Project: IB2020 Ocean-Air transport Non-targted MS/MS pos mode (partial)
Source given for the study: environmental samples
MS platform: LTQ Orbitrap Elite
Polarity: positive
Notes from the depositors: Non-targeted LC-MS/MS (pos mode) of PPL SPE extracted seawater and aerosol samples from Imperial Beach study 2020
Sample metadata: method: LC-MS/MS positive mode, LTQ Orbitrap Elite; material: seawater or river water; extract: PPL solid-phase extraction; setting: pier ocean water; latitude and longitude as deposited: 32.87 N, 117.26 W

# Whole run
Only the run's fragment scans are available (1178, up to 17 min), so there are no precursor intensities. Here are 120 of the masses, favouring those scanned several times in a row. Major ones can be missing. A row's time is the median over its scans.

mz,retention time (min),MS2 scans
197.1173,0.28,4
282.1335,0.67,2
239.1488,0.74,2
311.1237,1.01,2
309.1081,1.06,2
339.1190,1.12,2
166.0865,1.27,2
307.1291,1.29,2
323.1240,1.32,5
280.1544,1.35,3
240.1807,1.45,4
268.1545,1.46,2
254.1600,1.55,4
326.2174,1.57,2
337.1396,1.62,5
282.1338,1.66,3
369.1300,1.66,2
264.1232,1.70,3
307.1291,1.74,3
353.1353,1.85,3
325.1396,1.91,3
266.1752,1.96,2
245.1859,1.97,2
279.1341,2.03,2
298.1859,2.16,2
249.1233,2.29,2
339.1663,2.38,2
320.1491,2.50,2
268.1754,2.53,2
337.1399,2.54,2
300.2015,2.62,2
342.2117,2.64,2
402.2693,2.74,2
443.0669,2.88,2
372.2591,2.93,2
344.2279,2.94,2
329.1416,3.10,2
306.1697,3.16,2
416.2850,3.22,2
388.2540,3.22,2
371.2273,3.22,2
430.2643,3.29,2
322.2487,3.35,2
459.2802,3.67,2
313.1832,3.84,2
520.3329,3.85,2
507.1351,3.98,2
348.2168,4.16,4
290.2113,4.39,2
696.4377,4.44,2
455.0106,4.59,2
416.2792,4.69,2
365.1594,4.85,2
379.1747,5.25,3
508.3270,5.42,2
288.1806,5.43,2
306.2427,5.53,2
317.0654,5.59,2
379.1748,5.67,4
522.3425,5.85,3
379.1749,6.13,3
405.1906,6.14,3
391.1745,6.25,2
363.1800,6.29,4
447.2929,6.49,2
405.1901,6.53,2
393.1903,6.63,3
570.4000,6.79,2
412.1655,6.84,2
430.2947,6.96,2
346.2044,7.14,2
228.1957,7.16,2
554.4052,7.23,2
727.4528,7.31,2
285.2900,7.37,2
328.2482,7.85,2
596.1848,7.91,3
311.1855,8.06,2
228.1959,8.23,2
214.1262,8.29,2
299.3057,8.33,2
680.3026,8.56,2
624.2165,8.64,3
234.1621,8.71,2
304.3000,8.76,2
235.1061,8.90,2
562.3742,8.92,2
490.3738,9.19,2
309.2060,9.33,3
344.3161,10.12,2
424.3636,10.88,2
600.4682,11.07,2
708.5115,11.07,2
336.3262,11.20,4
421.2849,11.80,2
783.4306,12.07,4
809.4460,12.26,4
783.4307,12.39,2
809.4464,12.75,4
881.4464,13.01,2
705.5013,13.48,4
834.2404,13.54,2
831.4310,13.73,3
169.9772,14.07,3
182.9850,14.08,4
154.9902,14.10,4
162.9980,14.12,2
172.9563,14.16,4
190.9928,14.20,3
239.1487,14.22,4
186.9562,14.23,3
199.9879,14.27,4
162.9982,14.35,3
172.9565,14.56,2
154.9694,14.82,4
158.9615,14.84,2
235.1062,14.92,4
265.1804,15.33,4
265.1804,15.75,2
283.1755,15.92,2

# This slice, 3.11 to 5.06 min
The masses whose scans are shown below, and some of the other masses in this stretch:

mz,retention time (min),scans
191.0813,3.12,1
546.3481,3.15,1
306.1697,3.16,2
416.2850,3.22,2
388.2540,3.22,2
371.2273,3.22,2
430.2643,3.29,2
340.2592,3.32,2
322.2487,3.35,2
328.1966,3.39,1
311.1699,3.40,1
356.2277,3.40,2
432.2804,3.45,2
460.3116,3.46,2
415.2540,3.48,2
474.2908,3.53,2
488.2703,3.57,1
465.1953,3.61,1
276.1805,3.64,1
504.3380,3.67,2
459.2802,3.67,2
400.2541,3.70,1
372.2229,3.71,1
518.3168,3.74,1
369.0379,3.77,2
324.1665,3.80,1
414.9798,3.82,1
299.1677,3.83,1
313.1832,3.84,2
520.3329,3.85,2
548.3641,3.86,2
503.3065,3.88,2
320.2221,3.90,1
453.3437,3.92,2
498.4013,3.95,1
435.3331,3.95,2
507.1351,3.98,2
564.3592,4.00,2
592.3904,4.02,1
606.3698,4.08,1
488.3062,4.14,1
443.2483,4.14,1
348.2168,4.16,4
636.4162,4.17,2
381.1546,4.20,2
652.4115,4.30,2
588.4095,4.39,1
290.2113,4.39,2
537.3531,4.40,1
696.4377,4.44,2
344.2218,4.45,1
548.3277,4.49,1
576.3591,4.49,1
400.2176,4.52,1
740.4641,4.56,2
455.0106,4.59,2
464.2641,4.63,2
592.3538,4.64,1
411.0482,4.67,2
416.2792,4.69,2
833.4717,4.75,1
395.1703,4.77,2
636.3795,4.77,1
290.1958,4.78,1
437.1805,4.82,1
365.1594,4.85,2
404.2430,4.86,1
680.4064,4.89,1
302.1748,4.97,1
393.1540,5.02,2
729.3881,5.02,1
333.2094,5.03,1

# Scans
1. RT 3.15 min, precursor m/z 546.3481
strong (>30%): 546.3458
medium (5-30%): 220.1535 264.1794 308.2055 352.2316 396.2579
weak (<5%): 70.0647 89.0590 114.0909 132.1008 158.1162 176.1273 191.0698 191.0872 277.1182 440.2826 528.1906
Best ion formula, uncertain: C24H52NO12+. Confidence 0.73.
Peaks: 546.3458 C24H52NO12+ (precursor) | 440.2826 C20H42NO9+ | 396.2579 C18H38NO8+ | 352.2316 C16H34NO7+ | 308.2055 C14H30NO6+ | 264.1794 C12H26NO5+ | 220.1535 C10H22NO4+ | 176.1273 C8H18NO3+ | 132.1008 C6H14NO2+ | 114.0909 C6H12NO+ | 89.0590 C4H9O2+ | 70.0647 C4H8N+

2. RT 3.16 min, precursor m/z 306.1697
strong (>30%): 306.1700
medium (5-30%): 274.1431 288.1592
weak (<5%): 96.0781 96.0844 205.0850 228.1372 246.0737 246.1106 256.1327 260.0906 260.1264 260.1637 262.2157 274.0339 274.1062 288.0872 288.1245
Likely formula C17H23NO4 ([M+H]+, ion C17H24NO4+). Confidence 0.92.
Peaks: 306.1700 C17H24NO4+ (precursor) | 288.1592 C17H22NO3+ | 274.1431 C16H20NO3+ | 260.1637 C16H22NO2+ | 260.1264 C15H18NO3+ | 256.1327 C16H18NO2+ | 246.1106 C14H16NO3+ | 228.1372 C15H18NO+ | 205.0850 C12H13O3+
Candidates for C17H23NO4 [M+H]+, with the chance of each: COC1CC=C2CCN3CCCC4(O)COC(=O)C=C4C23C1: 0.21 | COC1CC=C2CCN3CCCC4(CO)OC(=O)C=C4C23C1: 0.06 | CCC1=CC2CC3(OC(=O)C=C13)C1CCC(C(OC)OC)N21: 0.04 | COC(=O)CCC1CC2=CC(=O)OC23CC1N1CCCCC13 (in silico): 0.03 | something else: 0.66

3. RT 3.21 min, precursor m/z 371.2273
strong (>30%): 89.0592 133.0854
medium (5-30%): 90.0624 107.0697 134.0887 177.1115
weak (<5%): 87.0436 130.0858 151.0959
Composition C16H35O9+; not identified further. Confidence 0.99.
Peaks: 177.1115 C8H17O4+ | 133.0854 C6H13O3+ | 107.0697 C4H11O3+ | 89.0592 C4H9O2+

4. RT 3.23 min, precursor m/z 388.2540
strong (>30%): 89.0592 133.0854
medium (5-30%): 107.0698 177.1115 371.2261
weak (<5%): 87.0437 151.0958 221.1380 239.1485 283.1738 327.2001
Best structure, with high confidence: Octaethylene glycol, OCCOCCOCCOCCOCCOCCOCCOCCO (C16H34O9, [M+NH4]+). Confidence 0.90. Likely class: Organooxygen compounds.
Peaks: 371.2261 C16H35O9+ | 177.1115 C8H17O4+ (piece *CCOCCOCCOCCO) | 133.0854 C6H13O3+ (piece *CCOCCOCCO) | 107.0698 C4H11O3+ (piece *OCCOCCO) | 89.0592 C4H9O2+ (piece *CCOCCO)
Candidates for C16H34O9 [M+NH4]+, with the chance of each: Octaethylene glycol, OCCOCCOCCOCCOCCOCCOCCOCCO: 0.90 | something else: 0.10

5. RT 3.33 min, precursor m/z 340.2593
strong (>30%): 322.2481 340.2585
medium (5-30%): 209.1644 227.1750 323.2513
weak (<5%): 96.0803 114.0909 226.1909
Composition C18H34N3O3+; not identified further. Confidence 1.00. Likely class: Lactams.
Peaks: 340.2585 C18H34N3O3+ (precursor) | 322.2481 C18H32N3O2+ | 227.1750 C12H23N2O2+ | 209.1644 C12H21N2O+

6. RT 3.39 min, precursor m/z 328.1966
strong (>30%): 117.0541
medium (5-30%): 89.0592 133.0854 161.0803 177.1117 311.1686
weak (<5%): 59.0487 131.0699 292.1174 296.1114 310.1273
[M+NH4]+ of C13H26O8, probably COC(=O)COCCOCCOCCOCCOCCO. Confidence 0.73. Likely class: Carboxylic acids and derivatives.
Peaks: 311.1686 C13H27O8+ | 177.1117 C8H17O4+ (piece *CCOCCOCCOCCO) | 161.0803 C7H13O4+ | 133.0854 C6H13O3+ (piece *CCOCCOCCO) | 117.0541 C5H9O3+ | 89.0592 C4H9O2+ (piece *CCOCCO)
Candidates for C13H26O8 [M+NH4]+, with the chance of each: COC(=O)COCCOCCOCCOCCOCCO: 0.73 | something else: 0.27

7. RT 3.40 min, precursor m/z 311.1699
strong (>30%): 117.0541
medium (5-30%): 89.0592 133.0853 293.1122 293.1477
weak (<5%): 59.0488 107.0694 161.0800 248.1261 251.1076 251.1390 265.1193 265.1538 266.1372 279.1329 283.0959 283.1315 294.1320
Elutes with scan 6, and the two masses fit one molecule, C13H26O8, as [M+NH4]+ there and [M+H]+ here. That would make the ion C13H27O8+.
Peaks: 161.0800 C7H13O4+ | 133.0853 C6H13O3+ | 117.0541 C5H9O3+ | 89.0592 C4H9O2+ | 59.0488 C3H7O+
Candidates for C13H26O8 [M+H]+, with the chance of each: COC(=O)COCCOCCOCCOCCOCCO: 0.38 | something else: 0.62

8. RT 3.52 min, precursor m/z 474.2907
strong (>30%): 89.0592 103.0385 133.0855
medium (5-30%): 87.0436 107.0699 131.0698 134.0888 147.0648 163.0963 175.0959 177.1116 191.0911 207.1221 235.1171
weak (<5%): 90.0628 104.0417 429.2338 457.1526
Likely formula C20H40O11 ([M+NH4]+, ion C20H44NO11+). Confidence 0.98.
Peaks: 235.1171 C10H19O6+ | 207.1221 C9H19O5+ | 191.0911 C8H15O5+ | 177.1116 C8H17O4+ | 175.0959 C8H15O4+ | 163.0963 C7H15O4+ | 147.0648 C6H11O4+ | 133.0855 C6H13O3+ | 131.0698 C6H11O3+ | 107.0699 C4H11O3+ | 103.0385 C4H7O3+ | 89.0592 C4H9O2+ | 87.0436 C4H7O2+
Candidates for C20H40O11 [M+NH4]+, with the chance of each: CCOC(=O)COCCOCCOCCOCCOCCOCCOCCOCCO (in silico): 0.19 | something else: 0.81

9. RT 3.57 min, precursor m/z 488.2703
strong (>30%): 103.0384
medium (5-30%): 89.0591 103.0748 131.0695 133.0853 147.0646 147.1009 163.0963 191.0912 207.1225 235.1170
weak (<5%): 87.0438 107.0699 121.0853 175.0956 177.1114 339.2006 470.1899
Likely formula C20H38O12 ([M+NH4]+, ion C20H42NO12+). Confidence 0.90.
Peaks: 235.1170 C10H19O6+ | 207.1225 C9H19O5+ | 191.0912 C8H15O5+ | 177.1114 C8H17O4+ | 163.0963 C7H15O4+ | 147.1009 C7H15O3+ | 147.0646 C6H11O4+ | 133.0853 C6H13O3+ | 131.0695 C6H11O3+ | 103.0748 C5H11O2+ | 103.0384 C4H7O3+ | 89.0591 C4H9O2+ | 87.0438 C4H7O2+
Candidates for C20H38O12 [M+NH4]+, with the chance of each: CCOC(=O)COCCOCCOCCOCCOCCOCCOCCOCC(=O)O (in silico): 0.15 | COC(=O)CCOCCOCCOCCOCCOCCOCCOCCOCC(=O)O: 0.13 | COC(=O)COCCOCCOCCOCCOCCOCCOCCOCC(=O)OC: 0.04 | CC(=O)OCCOCCOCCOCCOCCOCCOCCOCCOCC(=O)O: 0.03 | something else: 0.65

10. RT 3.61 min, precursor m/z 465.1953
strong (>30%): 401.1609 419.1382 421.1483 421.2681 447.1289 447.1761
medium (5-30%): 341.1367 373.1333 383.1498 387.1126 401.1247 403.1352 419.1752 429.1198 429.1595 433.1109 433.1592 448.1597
Not annotated.

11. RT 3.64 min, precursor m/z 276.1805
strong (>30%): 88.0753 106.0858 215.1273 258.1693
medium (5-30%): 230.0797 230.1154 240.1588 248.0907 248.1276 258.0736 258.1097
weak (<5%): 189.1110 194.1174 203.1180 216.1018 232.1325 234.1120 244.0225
Likely formula C13H25NO5 ([M+H]+, ion C13H26NO5+). Confidence 0.97.
Peaks: 258.1693 C13H24NO4+ | 240.1588 C13H22NO3+ | 215.1273 C11H19O4+ | 194.1174 C11H16NO2+ | 189.1110 C9H17O4+ | 106.0858 C4H12NO2+ | 88.0753 C4H10NO+
Candidates for C13H25NO5 [M+H]+, with the chance of each: O=C(O)CCCCCCCC(=O)OCCNCCO (in silico): 0.19 | O=C(O)CCCCCCCC(=O)N(CCO)CCO (in silico): 0.05 | something else: 0.76

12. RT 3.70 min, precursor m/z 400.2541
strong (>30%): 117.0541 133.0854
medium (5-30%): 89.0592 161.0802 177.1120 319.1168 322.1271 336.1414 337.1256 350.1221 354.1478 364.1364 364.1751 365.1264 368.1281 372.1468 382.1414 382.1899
Likely formula C17H34O9 ([M+NH4]+, ion C17H38NO9+). Confidence 0.94.
Peaks: 177.1120 C8H17O4+ | 161.0802 C7H13O4+ | 133.0854 C6H13O3+ | 117.0541 C5H9O3+ | 89.0592 C4H9O2+
Candidates for C17H34O9 [M+NH4]+, with the chance of each: CCOCCOCCOCCOCCOCCOCCOCC(=O)OC: 0.23 | CCOC(=O)CCOCCOCCOCCOCCOCCOCCO: 0.17 | something else: 0.60

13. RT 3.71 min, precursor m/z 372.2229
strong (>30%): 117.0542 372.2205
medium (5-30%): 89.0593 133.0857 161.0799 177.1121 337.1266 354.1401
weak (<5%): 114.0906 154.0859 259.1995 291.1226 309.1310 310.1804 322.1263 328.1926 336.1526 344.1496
Likely formula C15H30O9 ([M+NH4]+, ion C15H34NO9+). Confidence 0.97. Likely class: Carboxylic acids and derivatives.
Peaks: 372.2205 C15H34NO9+ (precursor) | 177.1121 C8H17O4+ | 161.0799 C7H13O4+ | 154.0859 C8H12NO2+ | 133.0857 C6H13O3+ | 117.0542 C5H9O3+ | 89.0593 C4H9O2+
Candidates for C15H30O9 [M+NH4]+, with the chance of each: COC(=O)COCCOCCOCCOCCOCCOCCO: 0.23 | O=C(O)CCOCCOCCOCCOCCOCCOCCO: 0.16 | something else: 0.61

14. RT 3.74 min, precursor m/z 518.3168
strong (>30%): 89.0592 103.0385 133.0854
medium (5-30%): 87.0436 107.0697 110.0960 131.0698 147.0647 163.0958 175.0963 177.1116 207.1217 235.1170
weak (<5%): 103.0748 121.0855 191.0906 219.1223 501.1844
Likely formula C22H44O12 ([M+NH4]+, ion C22H48NO12+). Confidence 0.93. Likely class: Carboxylic acids and derivatives.
Peaks: 235.1170 C10H19O6+ | 207.1217 C9H19O5+ | 191.0906 C8H15O5+ | 177.1116 C8H17O4+ | 175.0963 C8H15O4+ | 163.0958 C7H15O4+ | 147.0647 C6H11O4+ | 133.0854 C6H13O3+ | 131.0698 C6H11O3+ | 107.0697 C4H11O3+ | 103.0385 C4H7O3+ | 89.0592 C4H9O2+ | 87.0436 C4H7O2+
Candidates for C22H44O12 [M+NH4]+, with the chance of each: CCOC(=O)COCCOCCOCCOCCOCCOCCOCCOCCOCCO (in silico): 0.20 | COC(=O)CCOCCOCCOCCOCCOCCOCCOCCOCCOCCO: 0.03 | something else: 0.77

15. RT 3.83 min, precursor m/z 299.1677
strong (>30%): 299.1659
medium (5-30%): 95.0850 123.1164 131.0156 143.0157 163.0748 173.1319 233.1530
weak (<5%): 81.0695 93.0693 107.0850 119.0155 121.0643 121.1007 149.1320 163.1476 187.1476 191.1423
Best ion formula, uncertain: C16H27O3S+. Confidence 0.75.
Peaks: 299.1659 C16H27O3S+ (precursor) | 233.1530 C15H21O2+ | 191.1423 C13H19O+ | 187.1476 C14H19+ | 173.1319 C13H17+ | 163.1476 C12H19+ | 163.0748 C10H11O2+ | 149.1320 C11H17+ | 143.0157 C6H7O2S+ | 131.0156 C5H7O2S+ | 123.1164 C9H15+ | 121.1007 C9H13+ | 121.0643 C8H9O+ | 119.0155 C4H7O2S+ | 107.0850 C8H11+ | 95.0850 C7H11+ | 93.0693 C7H9+ | 81.0695 C6H9+

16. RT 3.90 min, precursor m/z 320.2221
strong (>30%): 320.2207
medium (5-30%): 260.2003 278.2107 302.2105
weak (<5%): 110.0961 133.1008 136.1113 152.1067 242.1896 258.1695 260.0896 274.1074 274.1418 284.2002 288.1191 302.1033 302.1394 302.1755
Composition C19H30NO3+; not identified further. Confidence 1.00.
Peaks: 320.2207 C19H30NO3+ (precursor) | 302.2105 C19H28NO2+ | 284.2002 C19H26NO+ | 278.2107 C17H28NO2+ | 260.2003 C17H26NO+ | 242.1896 C17H24N+ | 152.1067 C9H14NO+ | 136.1113 C9H14N+ | 110.0961 C7H12N+

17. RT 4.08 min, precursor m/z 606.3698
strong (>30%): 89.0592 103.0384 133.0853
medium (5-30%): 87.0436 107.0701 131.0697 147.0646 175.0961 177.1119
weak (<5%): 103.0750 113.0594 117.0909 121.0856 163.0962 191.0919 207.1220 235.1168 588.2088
Likely formula C26H52O14 ([M+NH4]+, ion C26H56NO14+). Confidence 0.99.
Peaks: 207.1220 C9H19O5+ | 177.1119 C8H17O4+ | 175.0961 C8H15O4+ | 163.0962 C7H15O4+ | 147.0646 C6H11O4+ | 133.0853 C6H13O3+ | 131.0697 C6H11O3+ | 107.0701 C4H11O3+ | 103.0384 C4H7O3+ | 89.0592 C4H9O2+ | 87.0436 C4H7O2+
Candidates for C26H52O14 [M+NH4]+, with the chance of each: CCOC(=O)COCCOCCOCCOCCOCCOCCOCCOCCOCCOCCOCCO (in silico): 0.11 | COC(=O)CCOCCOCCOCCOCCOCCOCCOCCOCCOCCOCCOCCO: 0.06 | something else: 0.83

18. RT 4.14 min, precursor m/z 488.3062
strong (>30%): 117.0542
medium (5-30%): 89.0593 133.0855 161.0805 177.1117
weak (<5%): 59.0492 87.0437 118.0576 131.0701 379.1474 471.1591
Likely formula C21H42O11 ([M+NH4]+, ion C21H46NO11+). Confidence 0.99. Likely class: Carboxylic acids and derivatives.
Peaks: 177.1117 C8H17O4+ | 161.0805 C7H13O4+ | 133.0855 C6H13O3+ | 117.0542 C5H9O3+ | 89.0593 C4H9O2+
Candidates for C21H42O11 [M+NH4]+, with the chance of each: CCOCCOCCOCCOCCOCCOCCOCCOCCOCC(=O)OC: 0.40 | CCOC(=O)CCOCCOCCOCCOCCOCCOCCOCCOCCO: 0.25 | something else: 0.35

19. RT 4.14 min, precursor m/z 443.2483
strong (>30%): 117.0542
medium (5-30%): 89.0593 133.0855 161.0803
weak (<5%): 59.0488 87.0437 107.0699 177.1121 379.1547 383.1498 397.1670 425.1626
Likely formula C19H38O11 ([M+H]+, ion C19H39O11+). Confidence 0.97. Likely class: Carboxylic acids and derivatives.
Peaks: 161.0803 C7H13O4+ | 133.0855 C6H13O3+ | 117.0542 C5H9O3+ | 89.0593 C4H9O2+ | 59.0488 C3H7O+
Candidates for C19H38O11 [M+H]+, with the chance of each: COC(=O)COCCOCCOCCOCCOCCOCCOCCOCCO: 0.43 | O=C(O)CCOCCOCCOCCOCCOCCOCCOCCOCCO: 0.10 | something else: 0.47

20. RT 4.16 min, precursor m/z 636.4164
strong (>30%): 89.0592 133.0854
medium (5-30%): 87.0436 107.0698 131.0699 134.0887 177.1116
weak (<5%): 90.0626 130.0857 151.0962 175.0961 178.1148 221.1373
Likely formula C28H58O14 ([M+NH4]+, ion C28H62NO14+). Confidence 0.94. Likely class: Organooxygen compounds.
Peaks: 177.1116 C8H17O4+ | 133.0854 C6H13O3+ | 131.0699 C6H11O3+ | 107.0698 C4H11O3+ | 89.0592 C4H9O2+ | 87.0436 C4H7O2+
Candidates for C28H58O14 [M+NH4]+, with the chance of each: CCOCCOCCOCCOCCOCCOCCOCCOCCOCCOCCOCCOCCOCCO: 0.19 | OCCOCCOCCOCCOCCOCCOCCCCOCCOCCOCCOCCOCCOCCO (in silico): 0.13 | something else: 0.68

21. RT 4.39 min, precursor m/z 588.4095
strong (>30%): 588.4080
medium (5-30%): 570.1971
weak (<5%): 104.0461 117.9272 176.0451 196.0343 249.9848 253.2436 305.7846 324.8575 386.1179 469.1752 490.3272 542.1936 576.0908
Best ion formula, uncertain: C30H55N5NaO5+. This ion alone may not settle the call.

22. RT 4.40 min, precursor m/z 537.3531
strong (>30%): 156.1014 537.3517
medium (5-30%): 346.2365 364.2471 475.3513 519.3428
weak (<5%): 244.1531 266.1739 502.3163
Best ion formula, uncertain: C29H49N2O7+. Confidence 0.85.
Peaks: 537.3517 C29H49N2O7+ (precursor) | 475.3513 C28H47N2O4+ | 364.2471 C21H34NO4+ | 346.2365 C21H32NO3+ | 156.1014 C8H14NO2+

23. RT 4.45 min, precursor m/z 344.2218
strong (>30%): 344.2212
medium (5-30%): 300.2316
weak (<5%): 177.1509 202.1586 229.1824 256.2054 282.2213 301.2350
Likely formula C21H29NO3 ([M+H]+, ion C21H30NO3+). Confidence 0.70.
Peaks: 344.2212 C21H30NO3+ (precursor) | 300.2316 C20H30NO+ | 202.1586 C14H20N+

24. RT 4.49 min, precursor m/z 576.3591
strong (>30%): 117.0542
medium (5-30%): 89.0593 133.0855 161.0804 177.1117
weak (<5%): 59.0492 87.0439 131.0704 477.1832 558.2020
Likely formula C25H50O13 ([M+NH4]+, ion C25H54NO13+). Confidence 0.98. Likely class: Carboxylic acids and derivatives.
Peaks: 177.1117 C8H17O4+ | 161.0804 C7H13O4+ | 133.0855 C6H13O3+ | 117.0542 C5H9O3+ | 89.0593 C4H9O2+ | 87.0439 C4H7O2+
Candidates for C25H50O13 [M+NH4]+, with the chance of each: CCOCCOCCOCCOCCOCCOCCOCCOCCOCCOCCOCC(=O)OC: 0.29 | CCOC(=O)CCOCCOCCOCCOCCOCCOCCOCCOCCOCCOCCO: 0.06 | something else: 0.65

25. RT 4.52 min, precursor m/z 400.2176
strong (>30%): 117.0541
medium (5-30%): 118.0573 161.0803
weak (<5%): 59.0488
Likely formula C16H30O10 ([M+NH4]+, ion C16H34NO10+). Confidence 0.98. Likely class: Carboxylic acids and derivatives.
Peaks: 161.0803 C7H13O4+ | 117.0541 C5H9O3+
Candidates for C16H30O10 [M+NH4]+, with the chance of each: COC(=O)COCCOCCOCCOCCOCCOCC(=O)OC: 0.47 | O=C(O)CCOCCOCCOCCOCCOCCOCCC(=O)O: 0.04 | something else: 0.49

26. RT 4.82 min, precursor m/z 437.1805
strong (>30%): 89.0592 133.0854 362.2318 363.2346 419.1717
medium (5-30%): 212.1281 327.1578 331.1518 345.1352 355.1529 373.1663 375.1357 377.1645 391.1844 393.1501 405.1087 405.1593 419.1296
Small ions: 133.0854 C6H13O3+, 89.0592 C4H9O2+.

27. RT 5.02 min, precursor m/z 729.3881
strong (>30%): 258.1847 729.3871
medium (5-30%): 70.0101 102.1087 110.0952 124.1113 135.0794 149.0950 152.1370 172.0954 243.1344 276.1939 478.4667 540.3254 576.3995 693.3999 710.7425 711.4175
Composition C31H62NaO17+; not identified further. This ion alone may not settle the call.

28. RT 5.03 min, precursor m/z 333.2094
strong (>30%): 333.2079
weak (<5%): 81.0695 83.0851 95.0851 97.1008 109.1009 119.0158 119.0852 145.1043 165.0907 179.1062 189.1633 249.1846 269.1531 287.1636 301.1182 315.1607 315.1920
Small ions: 119.0852 C9H11+, 109.1009 C8H13+, 97.1008 C7H13+, 95.0851 C7H11+, 83.0851 C6H11+, 81.0695 C6H9+. Tentative formulas, best first: C17H33O4S+ 0.49.

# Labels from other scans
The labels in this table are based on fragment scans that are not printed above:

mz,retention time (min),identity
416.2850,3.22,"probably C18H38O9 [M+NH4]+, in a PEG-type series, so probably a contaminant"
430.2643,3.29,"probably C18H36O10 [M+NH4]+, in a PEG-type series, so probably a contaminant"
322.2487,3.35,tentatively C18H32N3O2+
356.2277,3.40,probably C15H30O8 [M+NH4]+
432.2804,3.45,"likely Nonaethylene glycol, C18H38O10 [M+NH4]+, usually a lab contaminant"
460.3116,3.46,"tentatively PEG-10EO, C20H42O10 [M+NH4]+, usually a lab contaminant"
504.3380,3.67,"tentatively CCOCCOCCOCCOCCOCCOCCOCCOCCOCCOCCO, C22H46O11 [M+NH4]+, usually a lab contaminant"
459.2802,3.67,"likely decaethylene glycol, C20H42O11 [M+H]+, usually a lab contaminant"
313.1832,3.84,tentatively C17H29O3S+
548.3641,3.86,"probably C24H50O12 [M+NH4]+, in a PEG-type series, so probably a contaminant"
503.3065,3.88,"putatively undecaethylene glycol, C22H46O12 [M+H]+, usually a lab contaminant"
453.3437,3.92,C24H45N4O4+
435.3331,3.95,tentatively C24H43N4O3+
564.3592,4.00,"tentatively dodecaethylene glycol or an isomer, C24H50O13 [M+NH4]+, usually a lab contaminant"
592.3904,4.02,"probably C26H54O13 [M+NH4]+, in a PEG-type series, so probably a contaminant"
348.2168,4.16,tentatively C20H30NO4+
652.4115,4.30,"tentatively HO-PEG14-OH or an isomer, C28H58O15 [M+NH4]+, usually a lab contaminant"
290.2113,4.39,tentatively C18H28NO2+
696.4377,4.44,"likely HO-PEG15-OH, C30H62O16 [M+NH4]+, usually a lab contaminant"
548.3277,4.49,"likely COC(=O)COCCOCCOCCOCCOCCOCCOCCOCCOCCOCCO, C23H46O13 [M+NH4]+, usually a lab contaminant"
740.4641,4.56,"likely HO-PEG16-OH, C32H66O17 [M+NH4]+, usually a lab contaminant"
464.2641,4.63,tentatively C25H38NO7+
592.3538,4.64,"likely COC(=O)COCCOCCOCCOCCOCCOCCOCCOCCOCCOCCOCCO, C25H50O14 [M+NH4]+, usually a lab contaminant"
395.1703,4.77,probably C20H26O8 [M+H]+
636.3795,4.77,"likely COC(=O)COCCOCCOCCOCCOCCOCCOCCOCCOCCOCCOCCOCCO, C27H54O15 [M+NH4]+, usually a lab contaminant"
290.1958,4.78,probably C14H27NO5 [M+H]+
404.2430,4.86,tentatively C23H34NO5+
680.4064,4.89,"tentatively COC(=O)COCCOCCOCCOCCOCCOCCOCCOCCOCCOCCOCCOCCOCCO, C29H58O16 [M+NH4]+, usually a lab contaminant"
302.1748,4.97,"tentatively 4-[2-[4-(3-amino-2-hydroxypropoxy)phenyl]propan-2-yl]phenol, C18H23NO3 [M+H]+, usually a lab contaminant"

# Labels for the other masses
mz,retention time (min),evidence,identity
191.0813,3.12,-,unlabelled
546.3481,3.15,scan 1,tentatively C24H52NO12+
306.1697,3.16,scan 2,probably C17H23NO4 [M+H]+
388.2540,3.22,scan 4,"Octaethylene glycol, C16H34O9 [M+NH4]+, usually a lab contaminant"
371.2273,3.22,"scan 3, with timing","probably [M+H]+ of the molecule that gives 388.2540 (Octaethylene glycol), usually a lab contaminant"
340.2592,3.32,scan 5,C18H34N3O3+
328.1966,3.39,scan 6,"likely COC(=O)COCCOCCOCCOCCOCCO, C13H26O8 [M+NH4]+, usually a lab contaminant"
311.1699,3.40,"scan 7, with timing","probably [M+H]+ of the molecule that gives 328.1966 (likely COC(=O)COCCOCCOCCOCCOCCO), usually a lab contaminant"
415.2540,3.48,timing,"probably [M+H]+ of the molecule that gives 432.2804 (likely Nonaethylene glycol), usually a lab contaminant"
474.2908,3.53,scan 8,"probably C20H40O11 [M+NH4]+, in a PEG-type series, so probably a contaminant"
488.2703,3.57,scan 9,probably C20H38O12 [M+NH4]+
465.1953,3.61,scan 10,unlabelled
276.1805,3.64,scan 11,probably C13H25NO5 [M+H]+
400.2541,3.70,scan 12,probably C17H34O9 [M+NH4]+
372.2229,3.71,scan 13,probably C15H30O9 [M+NH4]+
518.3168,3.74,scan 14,"probably C22H44O12 [M+NH4]+, in a PEG-type series, so probably a contaminant"
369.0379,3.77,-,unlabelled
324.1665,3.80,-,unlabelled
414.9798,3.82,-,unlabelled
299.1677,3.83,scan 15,tentatively C16H27O3S+
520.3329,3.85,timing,"probably [M+NH4]+ of the molecule that gives 503.3065 (putatively undecaethylene glycol), usually a lab contaminant"
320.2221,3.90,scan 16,C19H30NO3+
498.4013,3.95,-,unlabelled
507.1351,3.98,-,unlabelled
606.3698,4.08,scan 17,probably C26H52O14 [M+NH4]+
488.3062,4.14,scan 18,probably C21H42O11 [M+NH4]+
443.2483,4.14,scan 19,probably C19H38O11 [M+H]+
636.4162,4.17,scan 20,"probably C28H58O14 [M+NH4]+, in a PEG-type series, so probably a contaminant"
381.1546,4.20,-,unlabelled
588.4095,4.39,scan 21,tentatively C30H55N5NaO5+
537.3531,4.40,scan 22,tentatively C29H49N2O7+
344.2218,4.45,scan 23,probably C21H29NO3 [M+H]+
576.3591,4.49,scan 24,probably C25H50O13 [M+NH4]+
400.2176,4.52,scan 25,probably C16H30O10 [M+NH4]+
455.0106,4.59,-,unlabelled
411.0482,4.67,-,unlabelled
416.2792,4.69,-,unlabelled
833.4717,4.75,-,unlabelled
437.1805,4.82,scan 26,unlabelled
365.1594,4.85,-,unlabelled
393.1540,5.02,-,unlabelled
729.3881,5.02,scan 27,probably C31H62NaO17+
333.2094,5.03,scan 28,unlabelled

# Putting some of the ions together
- At 3.22 min, 2 masses probably come from one molecule, Octaethylene glycol (C16H34O9), usually a lab contaminant: 388.2540 [M+NH4]+ and 371.2273 [M+H]+.
- At 3.39 min, 2 masses probably come from one molecule, likely COC(=O)COCCOCCOCCOCCOCCO (C13H26O8), usually a lab contaminant: 328.1966 [M+NH4]+ and 311.1699 [M+H]+.
- At 3.45 min, 2 masses probably come from one molecule, likely Nonaethylene glycol (C18H38O10), usually a lab contaminant: 432.2804 [M+NH4]+ and 415.2540 [M+H]+.
- At 3.88 min, 2 masses probably come from one molecule, putatively undecaethylene glycol (C22H46O12), usually a lab contaminant: 503.3065 [M+H]+ and 520.3329 [M+NH4]+.